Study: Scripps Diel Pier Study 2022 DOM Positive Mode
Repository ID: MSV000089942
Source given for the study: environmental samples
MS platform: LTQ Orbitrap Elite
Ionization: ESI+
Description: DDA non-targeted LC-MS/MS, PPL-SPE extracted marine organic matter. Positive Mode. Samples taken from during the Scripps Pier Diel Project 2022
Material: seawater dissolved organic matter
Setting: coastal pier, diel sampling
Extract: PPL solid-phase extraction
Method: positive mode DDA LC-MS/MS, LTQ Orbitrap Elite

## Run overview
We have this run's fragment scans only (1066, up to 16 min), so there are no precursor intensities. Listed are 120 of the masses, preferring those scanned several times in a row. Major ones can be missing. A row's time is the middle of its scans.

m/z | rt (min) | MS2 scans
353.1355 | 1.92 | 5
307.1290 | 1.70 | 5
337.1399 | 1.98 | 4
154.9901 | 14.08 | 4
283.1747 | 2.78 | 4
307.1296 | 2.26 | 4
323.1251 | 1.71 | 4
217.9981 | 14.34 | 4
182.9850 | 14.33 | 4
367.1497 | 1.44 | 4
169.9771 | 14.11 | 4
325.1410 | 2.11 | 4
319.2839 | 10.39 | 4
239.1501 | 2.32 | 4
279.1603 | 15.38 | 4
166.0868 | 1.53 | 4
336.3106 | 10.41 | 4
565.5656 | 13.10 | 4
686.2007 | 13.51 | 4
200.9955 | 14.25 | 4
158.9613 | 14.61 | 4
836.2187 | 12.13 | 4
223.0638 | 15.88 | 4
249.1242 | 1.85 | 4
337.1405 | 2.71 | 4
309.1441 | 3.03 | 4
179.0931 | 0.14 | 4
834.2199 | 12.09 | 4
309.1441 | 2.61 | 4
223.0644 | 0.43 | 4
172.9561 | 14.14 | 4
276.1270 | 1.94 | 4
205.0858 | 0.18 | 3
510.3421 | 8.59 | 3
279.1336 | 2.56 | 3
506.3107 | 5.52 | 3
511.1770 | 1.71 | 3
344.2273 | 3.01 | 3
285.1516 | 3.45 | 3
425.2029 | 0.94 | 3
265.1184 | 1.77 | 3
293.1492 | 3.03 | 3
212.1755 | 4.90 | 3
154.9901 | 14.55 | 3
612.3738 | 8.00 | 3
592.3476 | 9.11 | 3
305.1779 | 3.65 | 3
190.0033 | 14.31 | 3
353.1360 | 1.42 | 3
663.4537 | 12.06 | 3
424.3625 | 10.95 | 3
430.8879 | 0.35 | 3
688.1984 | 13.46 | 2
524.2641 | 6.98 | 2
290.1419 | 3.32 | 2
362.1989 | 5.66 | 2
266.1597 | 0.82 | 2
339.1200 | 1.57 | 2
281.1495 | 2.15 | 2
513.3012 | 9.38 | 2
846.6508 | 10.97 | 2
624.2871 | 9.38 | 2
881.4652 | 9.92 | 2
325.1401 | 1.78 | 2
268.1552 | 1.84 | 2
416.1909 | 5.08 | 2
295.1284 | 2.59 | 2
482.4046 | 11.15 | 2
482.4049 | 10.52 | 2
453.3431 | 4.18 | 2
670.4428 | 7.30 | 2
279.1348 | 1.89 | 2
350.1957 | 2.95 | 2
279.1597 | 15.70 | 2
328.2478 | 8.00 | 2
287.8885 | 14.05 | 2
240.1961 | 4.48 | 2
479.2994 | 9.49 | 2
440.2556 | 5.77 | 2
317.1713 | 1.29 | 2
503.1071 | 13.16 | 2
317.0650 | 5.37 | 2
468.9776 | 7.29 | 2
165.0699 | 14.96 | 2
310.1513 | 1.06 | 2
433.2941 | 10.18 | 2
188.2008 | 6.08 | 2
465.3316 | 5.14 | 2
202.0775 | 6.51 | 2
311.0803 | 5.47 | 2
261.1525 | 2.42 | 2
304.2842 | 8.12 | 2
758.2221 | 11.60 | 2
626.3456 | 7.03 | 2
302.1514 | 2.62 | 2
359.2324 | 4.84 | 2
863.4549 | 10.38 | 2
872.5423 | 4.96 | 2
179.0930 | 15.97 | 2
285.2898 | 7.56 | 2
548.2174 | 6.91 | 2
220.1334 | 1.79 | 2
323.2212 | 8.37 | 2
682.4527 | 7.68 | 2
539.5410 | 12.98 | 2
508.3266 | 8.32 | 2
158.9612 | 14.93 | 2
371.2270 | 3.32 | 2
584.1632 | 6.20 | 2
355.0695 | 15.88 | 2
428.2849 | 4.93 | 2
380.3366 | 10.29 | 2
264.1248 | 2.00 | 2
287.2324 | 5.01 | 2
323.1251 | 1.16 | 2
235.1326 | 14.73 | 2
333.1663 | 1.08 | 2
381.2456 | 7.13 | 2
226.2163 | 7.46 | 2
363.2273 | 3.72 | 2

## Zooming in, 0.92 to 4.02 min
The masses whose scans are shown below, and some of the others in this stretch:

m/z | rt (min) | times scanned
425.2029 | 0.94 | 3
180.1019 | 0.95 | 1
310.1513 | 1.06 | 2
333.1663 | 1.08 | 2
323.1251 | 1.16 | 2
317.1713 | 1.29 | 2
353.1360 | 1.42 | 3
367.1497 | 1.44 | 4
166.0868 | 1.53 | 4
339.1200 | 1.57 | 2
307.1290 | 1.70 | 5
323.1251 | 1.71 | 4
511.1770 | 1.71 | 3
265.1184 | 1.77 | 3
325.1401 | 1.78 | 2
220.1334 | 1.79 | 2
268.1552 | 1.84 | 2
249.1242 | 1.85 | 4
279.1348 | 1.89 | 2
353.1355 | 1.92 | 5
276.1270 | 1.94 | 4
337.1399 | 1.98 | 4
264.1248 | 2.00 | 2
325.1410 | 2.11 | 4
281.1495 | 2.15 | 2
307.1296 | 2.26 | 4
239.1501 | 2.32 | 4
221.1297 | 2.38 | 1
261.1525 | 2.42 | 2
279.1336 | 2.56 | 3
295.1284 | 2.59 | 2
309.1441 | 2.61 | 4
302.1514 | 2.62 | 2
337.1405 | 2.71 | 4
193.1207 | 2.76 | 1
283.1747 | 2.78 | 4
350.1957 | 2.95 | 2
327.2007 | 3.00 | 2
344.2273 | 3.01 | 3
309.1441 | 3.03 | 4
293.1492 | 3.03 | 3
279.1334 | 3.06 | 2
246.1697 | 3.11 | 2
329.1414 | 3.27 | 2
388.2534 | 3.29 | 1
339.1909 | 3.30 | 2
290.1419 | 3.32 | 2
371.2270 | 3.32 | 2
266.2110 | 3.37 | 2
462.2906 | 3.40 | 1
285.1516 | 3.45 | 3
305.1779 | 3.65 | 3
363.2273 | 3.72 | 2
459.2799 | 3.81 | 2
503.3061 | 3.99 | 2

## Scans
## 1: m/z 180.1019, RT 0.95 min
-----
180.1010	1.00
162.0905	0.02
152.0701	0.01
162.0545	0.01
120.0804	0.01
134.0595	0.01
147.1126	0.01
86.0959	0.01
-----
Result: C10H14NO2+; most likely C10H13NO2 as [M+H]+. No structure assigned. (p = 0.92).
Chance of each structure for C10H13NO2 [M+H]+: 8-hydroxy-5-methyl-5,6,7,8-tetrahydro-1H-quinolin-4-one, CC1CCC(O)c2[nH]ccc(=O)c21, p=0.20 | not listed, p=0.80
Annotated peaks: 120.0804 C8H10N+ | 134.0595 C8H8NO+ | 152.0701 C8H10NO2+ | 162.0905 C10H12NO+ | 180.1010 C10H14NO2+ (precursor)

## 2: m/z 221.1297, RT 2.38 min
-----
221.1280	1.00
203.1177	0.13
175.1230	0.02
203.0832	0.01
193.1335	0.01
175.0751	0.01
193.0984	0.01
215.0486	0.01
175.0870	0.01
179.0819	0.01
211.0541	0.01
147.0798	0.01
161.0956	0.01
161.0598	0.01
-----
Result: Losses from the precursor: H2O to 203.1177, CO to 193.1335, CH2O2 to 175.1230.

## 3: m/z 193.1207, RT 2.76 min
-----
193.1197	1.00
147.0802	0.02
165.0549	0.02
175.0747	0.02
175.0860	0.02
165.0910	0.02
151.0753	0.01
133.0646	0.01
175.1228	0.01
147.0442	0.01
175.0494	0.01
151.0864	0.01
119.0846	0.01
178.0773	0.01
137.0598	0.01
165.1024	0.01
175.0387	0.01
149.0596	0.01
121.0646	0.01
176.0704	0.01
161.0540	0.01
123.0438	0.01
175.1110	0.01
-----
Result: Fragments with one fitting formula: 165.0910 C10H13O2+, 151.0864 C8H11N2O+, 151.0753 C9H11O2+, 137.0598 C8H9O2+, 123.0438 C7H7O2+, 121.0646 C8H9O+, 119.0846 C9H11+.

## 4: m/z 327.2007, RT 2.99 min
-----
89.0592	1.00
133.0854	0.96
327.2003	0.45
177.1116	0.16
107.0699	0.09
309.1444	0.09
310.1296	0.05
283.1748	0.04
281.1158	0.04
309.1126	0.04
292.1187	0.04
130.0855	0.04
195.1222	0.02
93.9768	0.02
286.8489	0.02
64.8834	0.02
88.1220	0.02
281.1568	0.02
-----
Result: Likely heptaethylene glycol, OCCOCCOCCOCCOCCOCCOCCO (C14H30O8, [M+H]+). (p = 0.87). Likely class: Organooxygen compounds.
Chance of each structure for C14H30O8 [M+H]+: heptaethylene glycol, OCCOCCOCCOCCOCCOCCOCCO, p=0.87 | not listed, p=0.13
Annotated peaks: 89.0592 C4H9O2+ (*CCOCCO) | 107.0699 C4H11O3+ (*OCCOCCO) | 133.0854 C6H13O3+ (*CCOCCOCCO) | 177.1116 C8H17O4+ (*CCOCCOCCOCCO) | 283.1748 C12H27O7+ | 327.2003 C14H31O8+ (precursor)

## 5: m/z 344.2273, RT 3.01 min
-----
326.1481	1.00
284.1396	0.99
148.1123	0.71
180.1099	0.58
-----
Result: The ion is C14H34NO8+. This scan alone may not settle the call.

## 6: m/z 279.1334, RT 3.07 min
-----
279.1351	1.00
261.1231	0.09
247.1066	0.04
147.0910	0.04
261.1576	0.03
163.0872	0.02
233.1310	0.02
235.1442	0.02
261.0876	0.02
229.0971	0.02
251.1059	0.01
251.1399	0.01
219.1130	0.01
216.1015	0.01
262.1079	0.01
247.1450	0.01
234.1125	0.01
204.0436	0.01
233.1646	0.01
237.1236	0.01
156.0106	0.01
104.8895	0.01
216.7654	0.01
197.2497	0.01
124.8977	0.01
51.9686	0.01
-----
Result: Tentative formulas, best first: C14H19N2O4+ 0.90. Top candidate: [M+H]+ of C14H18N2O4. If C14H19N2O4+: assigned product ions: 261.1231 C14H17N2O3+, 247.1066 C13H15N2O3+, 235.1442 C13H19N2O2+, 234.1125 C13H16NO3+, 229.0971 C13H13N2O2+, 219.1130 C12H15N2O2+, 216.1015 C13H14NO2+, 147.0910 C9H11N2+. Losses from the precursor: H2O to 261.1231, CH4O to 247.1066, C5H8O4 to 147.0910.

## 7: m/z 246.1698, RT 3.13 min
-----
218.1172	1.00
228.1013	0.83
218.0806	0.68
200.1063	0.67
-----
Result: The ion is C12H24NO4+. This scan alone may not settle the call.

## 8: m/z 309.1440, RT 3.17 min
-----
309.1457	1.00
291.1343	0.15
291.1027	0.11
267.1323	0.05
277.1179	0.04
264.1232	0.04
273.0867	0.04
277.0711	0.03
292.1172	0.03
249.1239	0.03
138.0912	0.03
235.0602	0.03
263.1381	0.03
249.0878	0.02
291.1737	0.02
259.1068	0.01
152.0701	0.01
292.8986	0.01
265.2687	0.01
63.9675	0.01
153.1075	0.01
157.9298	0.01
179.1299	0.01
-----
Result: Losses from the precursor: NH3 to 292.1172, CH4O to 277.1179, C2H2O to 267.1323, CH2O2 to 263.1381. Fragments with one fitting formula: 152.0701 C8H10NO2+, 138.0912 C8H12NO+.

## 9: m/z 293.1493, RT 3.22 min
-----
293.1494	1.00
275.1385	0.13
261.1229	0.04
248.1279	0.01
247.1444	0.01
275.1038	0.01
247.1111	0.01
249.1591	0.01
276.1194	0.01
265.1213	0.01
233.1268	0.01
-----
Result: [M+H]+ of C15H20N2O4; best candidate, uncertain: Epiderstatin, CC1CC(C)C(O)=NC1=CC(=O)CC1CC(=O)N=C(O)C1. (p = 0.57).
Chance of each structure for C15H20N2O4 [M+H]+: Epiderstatin, CC1CC(C)C(O)=NC1=CC(=O)CC1CC(=O)N=C(O)C1, p=0.57 | CC1(C)CC(=N)C(=C(O)CC2CC(=O)NC(=O)C2)C(=O)C1, p=0.03 | not listed, p=0.40
Annotated peaks: 248.1279 C14H18NO3+ | 249.1591 C14H21N2O2+ | 261.1229 C14H17N2O3+ | 275.1385 C15H19N2O3+ | 293.1494 C15H21N2O4+ (precursor)

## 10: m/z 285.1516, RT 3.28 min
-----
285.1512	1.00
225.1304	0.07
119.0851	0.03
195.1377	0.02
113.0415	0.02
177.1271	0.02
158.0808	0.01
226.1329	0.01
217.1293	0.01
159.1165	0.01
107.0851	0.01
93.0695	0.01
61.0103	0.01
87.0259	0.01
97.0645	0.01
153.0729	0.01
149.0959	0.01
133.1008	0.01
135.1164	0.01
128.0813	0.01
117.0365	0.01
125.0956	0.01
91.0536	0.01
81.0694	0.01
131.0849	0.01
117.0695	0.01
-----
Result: Tentative formulas, best first: C15H25O3S+ 0.66. If C15H25O3S+: peaks explained: 225.1304 C13H21OS+, 195.1377 C12H19O2+, 177.1271 C12H17O+, 159.1165 C12H15+, 153.0729 C9H13S+, 149.0959 C10H13O+, 135.1164 C10H15+, 133.1008 C10H13+, 131.0849 C10H11+, 125.0956 C8H13O+, 119.0851 C9H11+, 117.0695 C9H9+, 117.0365 C5H9OS+, 113.0415 C6H9S+, 107.0851 C8H11+, 97.0645 C6H9O+, 93.0695 C7H9+, 91.0536 C7H7+, 87.0259 C4H7S+, 81.0694 C6H9+, 61.0103 C2H5S+. Losses from the precursor: C2H4O2 to 225.1304.

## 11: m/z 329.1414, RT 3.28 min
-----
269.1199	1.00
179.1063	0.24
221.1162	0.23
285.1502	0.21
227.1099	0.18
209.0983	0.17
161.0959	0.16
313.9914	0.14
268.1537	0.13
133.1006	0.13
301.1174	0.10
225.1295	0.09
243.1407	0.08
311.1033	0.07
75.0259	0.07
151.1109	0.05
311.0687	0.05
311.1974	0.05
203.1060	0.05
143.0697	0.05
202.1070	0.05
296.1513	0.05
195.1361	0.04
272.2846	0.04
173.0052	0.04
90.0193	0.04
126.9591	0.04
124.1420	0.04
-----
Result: Tentative formulas, best first: C16H25O5S+ 0.55. Top candidate: [M+H]+ of C16H24O5S. If C16H25O5S+: fragments: 285.1502 C15H25O3S+, 269.1199 C14H21O3S+, 243.1407 C13H23O2S+, 227.1099 C12H19O2S+, 225.1295 C13H21OS+, 221.1162 C13H17O3+, 209.0983 C12H17OS+, 203.1060 C13H15O2+, 179.1063 C11H15O2+, 161.0959 C11H13O+, 151.1109 C10H15O+, 143.0697 C7H11O3+, 133.1006 C10H13+, 75.0259 C3H7S+. Losses from the precursor: CO2 to 285.1502, C2H4O2 to 269.1199.

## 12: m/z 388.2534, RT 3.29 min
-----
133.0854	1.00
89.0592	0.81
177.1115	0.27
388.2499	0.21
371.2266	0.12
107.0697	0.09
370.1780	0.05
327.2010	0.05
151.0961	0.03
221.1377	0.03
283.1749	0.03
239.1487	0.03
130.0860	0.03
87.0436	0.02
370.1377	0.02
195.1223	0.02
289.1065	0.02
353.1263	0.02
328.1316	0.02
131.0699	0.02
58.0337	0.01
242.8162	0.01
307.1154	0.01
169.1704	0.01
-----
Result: Likely Octaethylene glycol, OCCOCCOCCOCCOCCOCCOCCOCCO (C16H34O9, [M+NH4]+). (p = 0.89). Likely class: Organooxygen compounds.
Chance of each structure for C16H34O9 [M+NH4]+: Octaethylene glycol, OCCOCCOCCOCCOCCOCCOCCOCCO, p=0.89 | not listed, p=0.11
Annotated peaks: 89.0592 C4H9O2+ (*CCOCCO) | 107.0697 C4H11O3+ (*OCCOCCO) | 133.0854 C6H13O3+ (*CCOCCOCCO) | 177.1115 C8H17O4+ (*CCOCCOCCOCCO) | 327.2010 C14H31O8+ (*OCCOCCOCCOCCOCCOCCOCCO) | 371.2266 C16H35O9+ | 388.2499 C16H38NO9+ (precursor)

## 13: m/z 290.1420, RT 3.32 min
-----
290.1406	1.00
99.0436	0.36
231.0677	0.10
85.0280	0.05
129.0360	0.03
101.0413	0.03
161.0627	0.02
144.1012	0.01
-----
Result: Tentative composition C13H24NO4S+. This scan alone may not settle the call. (p = 0.84).
Annotated peaks: 85.0280 C4H5O2+ | 99.0436 C5H7O2+ | 101.0413 C5H9S+ | 129.0360 C6H9OS+ | 144.1012 C7H14NO2+ | 161.0627 C7H13O2S+ | 231.0677 C10H15O4S+ | 290.1406 C13H24NO4S+ (precursor)

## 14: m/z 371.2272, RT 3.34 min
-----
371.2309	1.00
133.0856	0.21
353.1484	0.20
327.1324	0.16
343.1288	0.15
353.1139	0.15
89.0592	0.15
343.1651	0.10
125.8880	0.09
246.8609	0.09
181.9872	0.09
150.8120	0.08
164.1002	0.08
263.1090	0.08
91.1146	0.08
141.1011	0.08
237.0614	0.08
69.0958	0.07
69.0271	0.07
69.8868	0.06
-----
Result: Appears at about the same time as scan 12, and the two masses fit one molecule, C16H34O9, as [M+NH4]+ there and [M+H]+ here. The ion is then C16H35O9+.

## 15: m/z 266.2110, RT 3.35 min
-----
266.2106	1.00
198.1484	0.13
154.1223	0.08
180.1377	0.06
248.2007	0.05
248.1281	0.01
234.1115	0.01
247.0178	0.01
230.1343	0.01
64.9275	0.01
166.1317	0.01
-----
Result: The ion is C16H28NO2+. (p = 0.99).
Annotated peaks: 154.1223 C9H16NO+ | 180.1377 C11H18NO+ | 198.1484 C11H20NO2+ | 248.2007 C16H26NO+ | 266.2106 C16H28NO2+ (precursor)

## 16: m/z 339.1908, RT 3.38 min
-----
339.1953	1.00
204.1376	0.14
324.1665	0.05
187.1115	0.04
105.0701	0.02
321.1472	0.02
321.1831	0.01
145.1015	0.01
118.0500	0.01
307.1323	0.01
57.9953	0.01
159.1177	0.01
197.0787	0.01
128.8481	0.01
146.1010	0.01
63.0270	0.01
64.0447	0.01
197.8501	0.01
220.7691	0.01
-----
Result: Tentative formulas, best first: C17H27N2O5+ 0.88. Top candidate: [M+H]+ of C17H26N2O5. If C17H27N2O5+: fragment formulas: 204.1376 C13H18NO+, 187.1115 C13H15O+, 145.1015 C11H13+, 118.0500 C4H8NO3+, 105.0701 C8H9+.

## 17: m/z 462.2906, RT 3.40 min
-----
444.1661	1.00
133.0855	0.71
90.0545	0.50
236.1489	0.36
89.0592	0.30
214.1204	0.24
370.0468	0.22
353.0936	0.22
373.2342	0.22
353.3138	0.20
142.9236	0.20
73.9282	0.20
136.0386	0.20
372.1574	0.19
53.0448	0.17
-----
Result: Fragments with one fitting formula: 133.0855 C6H13O3+, 90.0545 C3H8NO2+, 89.0592 C4H9O2+.

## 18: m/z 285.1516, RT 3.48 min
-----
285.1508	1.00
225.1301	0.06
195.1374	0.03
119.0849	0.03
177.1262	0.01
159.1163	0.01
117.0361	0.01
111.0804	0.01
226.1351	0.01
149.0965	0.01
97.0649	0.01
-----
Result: Tentative formulas, best first: C15H25O3S+ 0.89. Top candidate: [M+H]+ of C15H24O3S. If C15H25O3S+: fragment formulas: 225.1301 C13H21OS+, 195.1374 C12H19O2+, 177.1262 C12H17O+, 159.1163 C12H15+, 149.0965 C10H13O+, 119.0849 C9H11+, 117.0361 C5H9OS+, 111.0804 C7H11O+, 97.0649 C6H9O+. Losses from the precursor: C2H4O2 to 225.1301.

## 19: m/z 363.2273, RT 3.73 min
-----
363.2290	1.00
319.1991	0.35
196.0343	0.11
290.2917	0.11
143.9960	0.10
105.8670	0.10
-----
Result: Tentative composition C20H31N2O4+. This scan alone may not settle the call.

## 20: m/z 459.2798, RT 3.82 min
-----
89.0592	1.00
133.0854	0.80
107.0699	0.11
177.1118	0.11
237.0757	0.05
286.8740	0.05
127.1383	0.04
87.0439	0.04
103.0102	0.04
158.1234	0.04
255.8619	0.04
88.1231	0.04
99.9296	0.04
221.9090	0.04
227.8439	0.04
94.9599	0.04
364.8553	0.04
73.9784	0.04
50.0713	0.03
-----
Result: Likely decaethylene glycol, OCCOCCOCCOCCOCCOCCOCCOCCOCCOCCO (C20H42O11, [M+H]+). (p = 0.89). Likely class: Organooxygen compounds.
Chance of each structure for C20H42O11 [M+H]+: decaethylene glycol, OCCOCCOCCOCCOCCOCCOCCOCCOCCOCCO, p=0.89 | not listed, p=0.11
Annotated peaks: 87.0439 C4H7O2+ | 89.0592 C4H9O2+ (*CCOCCO) | 107.0699 C4H11O3+ (*OCCOCCO) | 133.0854 C6H13O3+ (*CCOCCOCCO) | 177.1118 C8H17O4+ (*CCOCCOCCOCCO) | 237.0757 C12H13O5+

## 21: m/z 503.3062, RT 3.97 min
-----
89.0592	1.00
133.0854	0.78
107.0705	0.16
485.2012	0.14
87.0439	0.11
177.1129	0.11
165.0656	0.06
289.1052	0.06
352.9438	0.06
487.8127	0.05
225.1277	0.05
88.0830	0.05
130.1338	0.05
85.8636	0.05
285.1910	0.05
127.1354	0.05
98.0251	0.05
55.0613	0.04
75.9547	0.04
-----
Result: Likely undecaethylene glycol, OCCOCCOCCOCCOCCOCCOCCOCCOCCOCCOCCO (C22H46O12, [M+H]+). (p = 0.90). Likely class: Organooxygen compounds. This scan alone may not settle the call.
Chance of each structure for C22H46O12 [M+H]+: undecaethylene glycol, OCCOCCOCCOCCOCCOCCOCCOCCOCCOCCOCCO, p=0.90 | not listed, p=0.10
Annotated peaks: 87.0439 C4H7O2+ | 89.0592 C4H9O2+ (*CCOCCO) | 107.0705 C4H11O3+ (*OCCOCCO) | 133.0854 C6H13O3+ (*CCOCCOCCO)

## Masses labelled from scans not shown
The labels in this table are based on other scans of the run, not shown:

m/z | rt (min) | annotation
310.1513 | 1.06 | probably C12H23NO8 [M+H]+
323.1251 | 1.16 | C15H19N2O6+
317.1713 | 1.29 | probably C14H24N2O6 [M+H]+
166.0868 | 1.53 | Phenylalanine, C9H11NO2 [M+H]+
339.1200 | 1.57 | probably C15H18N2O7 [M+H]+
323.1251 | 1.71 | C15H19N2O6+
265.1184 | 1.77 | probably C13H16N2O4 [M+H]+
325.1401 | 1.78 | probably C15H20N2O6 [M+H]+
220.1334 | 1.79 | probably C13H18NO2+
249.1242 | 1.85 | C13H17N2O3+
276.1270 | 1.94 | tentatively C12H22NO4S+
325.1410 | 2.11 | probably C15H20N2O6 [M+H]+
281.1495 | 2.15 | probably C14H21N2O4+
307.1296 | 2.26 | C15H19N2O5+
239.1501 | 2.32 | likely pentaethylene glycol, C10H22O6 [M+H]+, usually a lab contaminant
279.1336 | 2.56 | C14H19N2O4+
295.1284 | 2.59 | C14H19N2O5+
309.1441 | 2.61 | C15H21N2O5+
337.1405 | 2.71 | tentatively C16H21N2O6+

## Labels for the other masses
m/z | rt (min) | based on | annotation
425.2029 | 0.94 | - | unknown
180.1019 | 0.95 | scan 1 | probably C10H13NO2 [M+H]+
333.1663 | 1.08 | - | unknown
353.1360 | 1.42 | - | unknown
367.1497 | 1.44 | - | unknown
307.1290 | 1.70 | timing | probably [M+H-H2O]+ of the molecule that gives 325.1401 (C15H20N2O6)
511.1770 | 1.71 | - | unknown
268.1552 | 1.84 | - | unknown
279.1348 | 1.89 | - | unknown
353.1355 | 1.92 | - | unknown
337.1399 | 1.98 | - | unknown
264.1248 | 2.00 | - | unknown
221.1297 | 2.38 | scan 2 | unknown
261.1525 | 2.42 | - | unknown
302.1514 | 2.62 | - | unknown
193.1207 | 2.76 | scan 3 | unknown
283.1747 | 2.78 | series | probably a PEG-type polymer or detergent, in a series with steps of C2H4O
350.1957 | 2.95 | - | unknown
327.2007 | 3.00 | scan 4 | likely heptaethylene glycol, C14H30O8 [M+H]+, usually a lab contaminant
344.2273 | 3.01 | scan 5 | probably C14H34NO8+, in a PEG-type series, so probably a contaminant
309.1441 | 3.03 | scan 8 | unknown
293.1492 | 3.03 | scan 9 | tentatively Epiderstatin, C15H20N2O4 [M+H]+
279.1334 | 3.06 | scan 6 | unknown
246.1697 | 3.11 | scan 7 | probably C12H24NO4+
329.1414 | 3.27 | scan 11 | unknown
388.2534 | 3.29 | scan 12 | likely Octaethylene glycol, C16H34O9 [M+NH4]+, usually a lab contaminant
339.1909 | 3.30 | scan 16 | unknown
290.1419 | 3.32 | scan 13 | tentatively C13H24NO4S+
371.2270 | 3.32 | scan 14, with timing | probably [M+H]+ of the molecule that gives 388.2534 (likely Octaethylene glycol), usually a lab contaminant
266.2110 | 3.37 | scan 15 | C16H28NO2+
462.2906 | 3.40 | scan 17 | unknown
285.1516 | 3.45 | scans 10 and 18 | unknown
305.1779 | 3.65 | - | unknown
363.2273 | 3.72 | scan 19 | tentatively C20H31N2O4+
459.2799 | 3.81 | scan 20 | likely decaethylene glycol, C20H42O11 [M+H]+, usually a lab contaminant
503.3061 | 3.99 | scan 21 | likely undecaethylene glycol, C22H46O12 [M+H]+, usually a lab contaminant

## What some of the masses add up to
- At 1.78 min, 2 masses probably come from one molecule, C15H20N2O6: 325.1401 [M+H]+ and 307.1290 [M+H-H2O]+.
- At 3.29 min, 2 masses probably come from one molecule, likely Octaethylene glycol (C16H34O9), usually a lab contaminant: 388.2534 [M+NH4]+ and 371.2270 [M+H]+.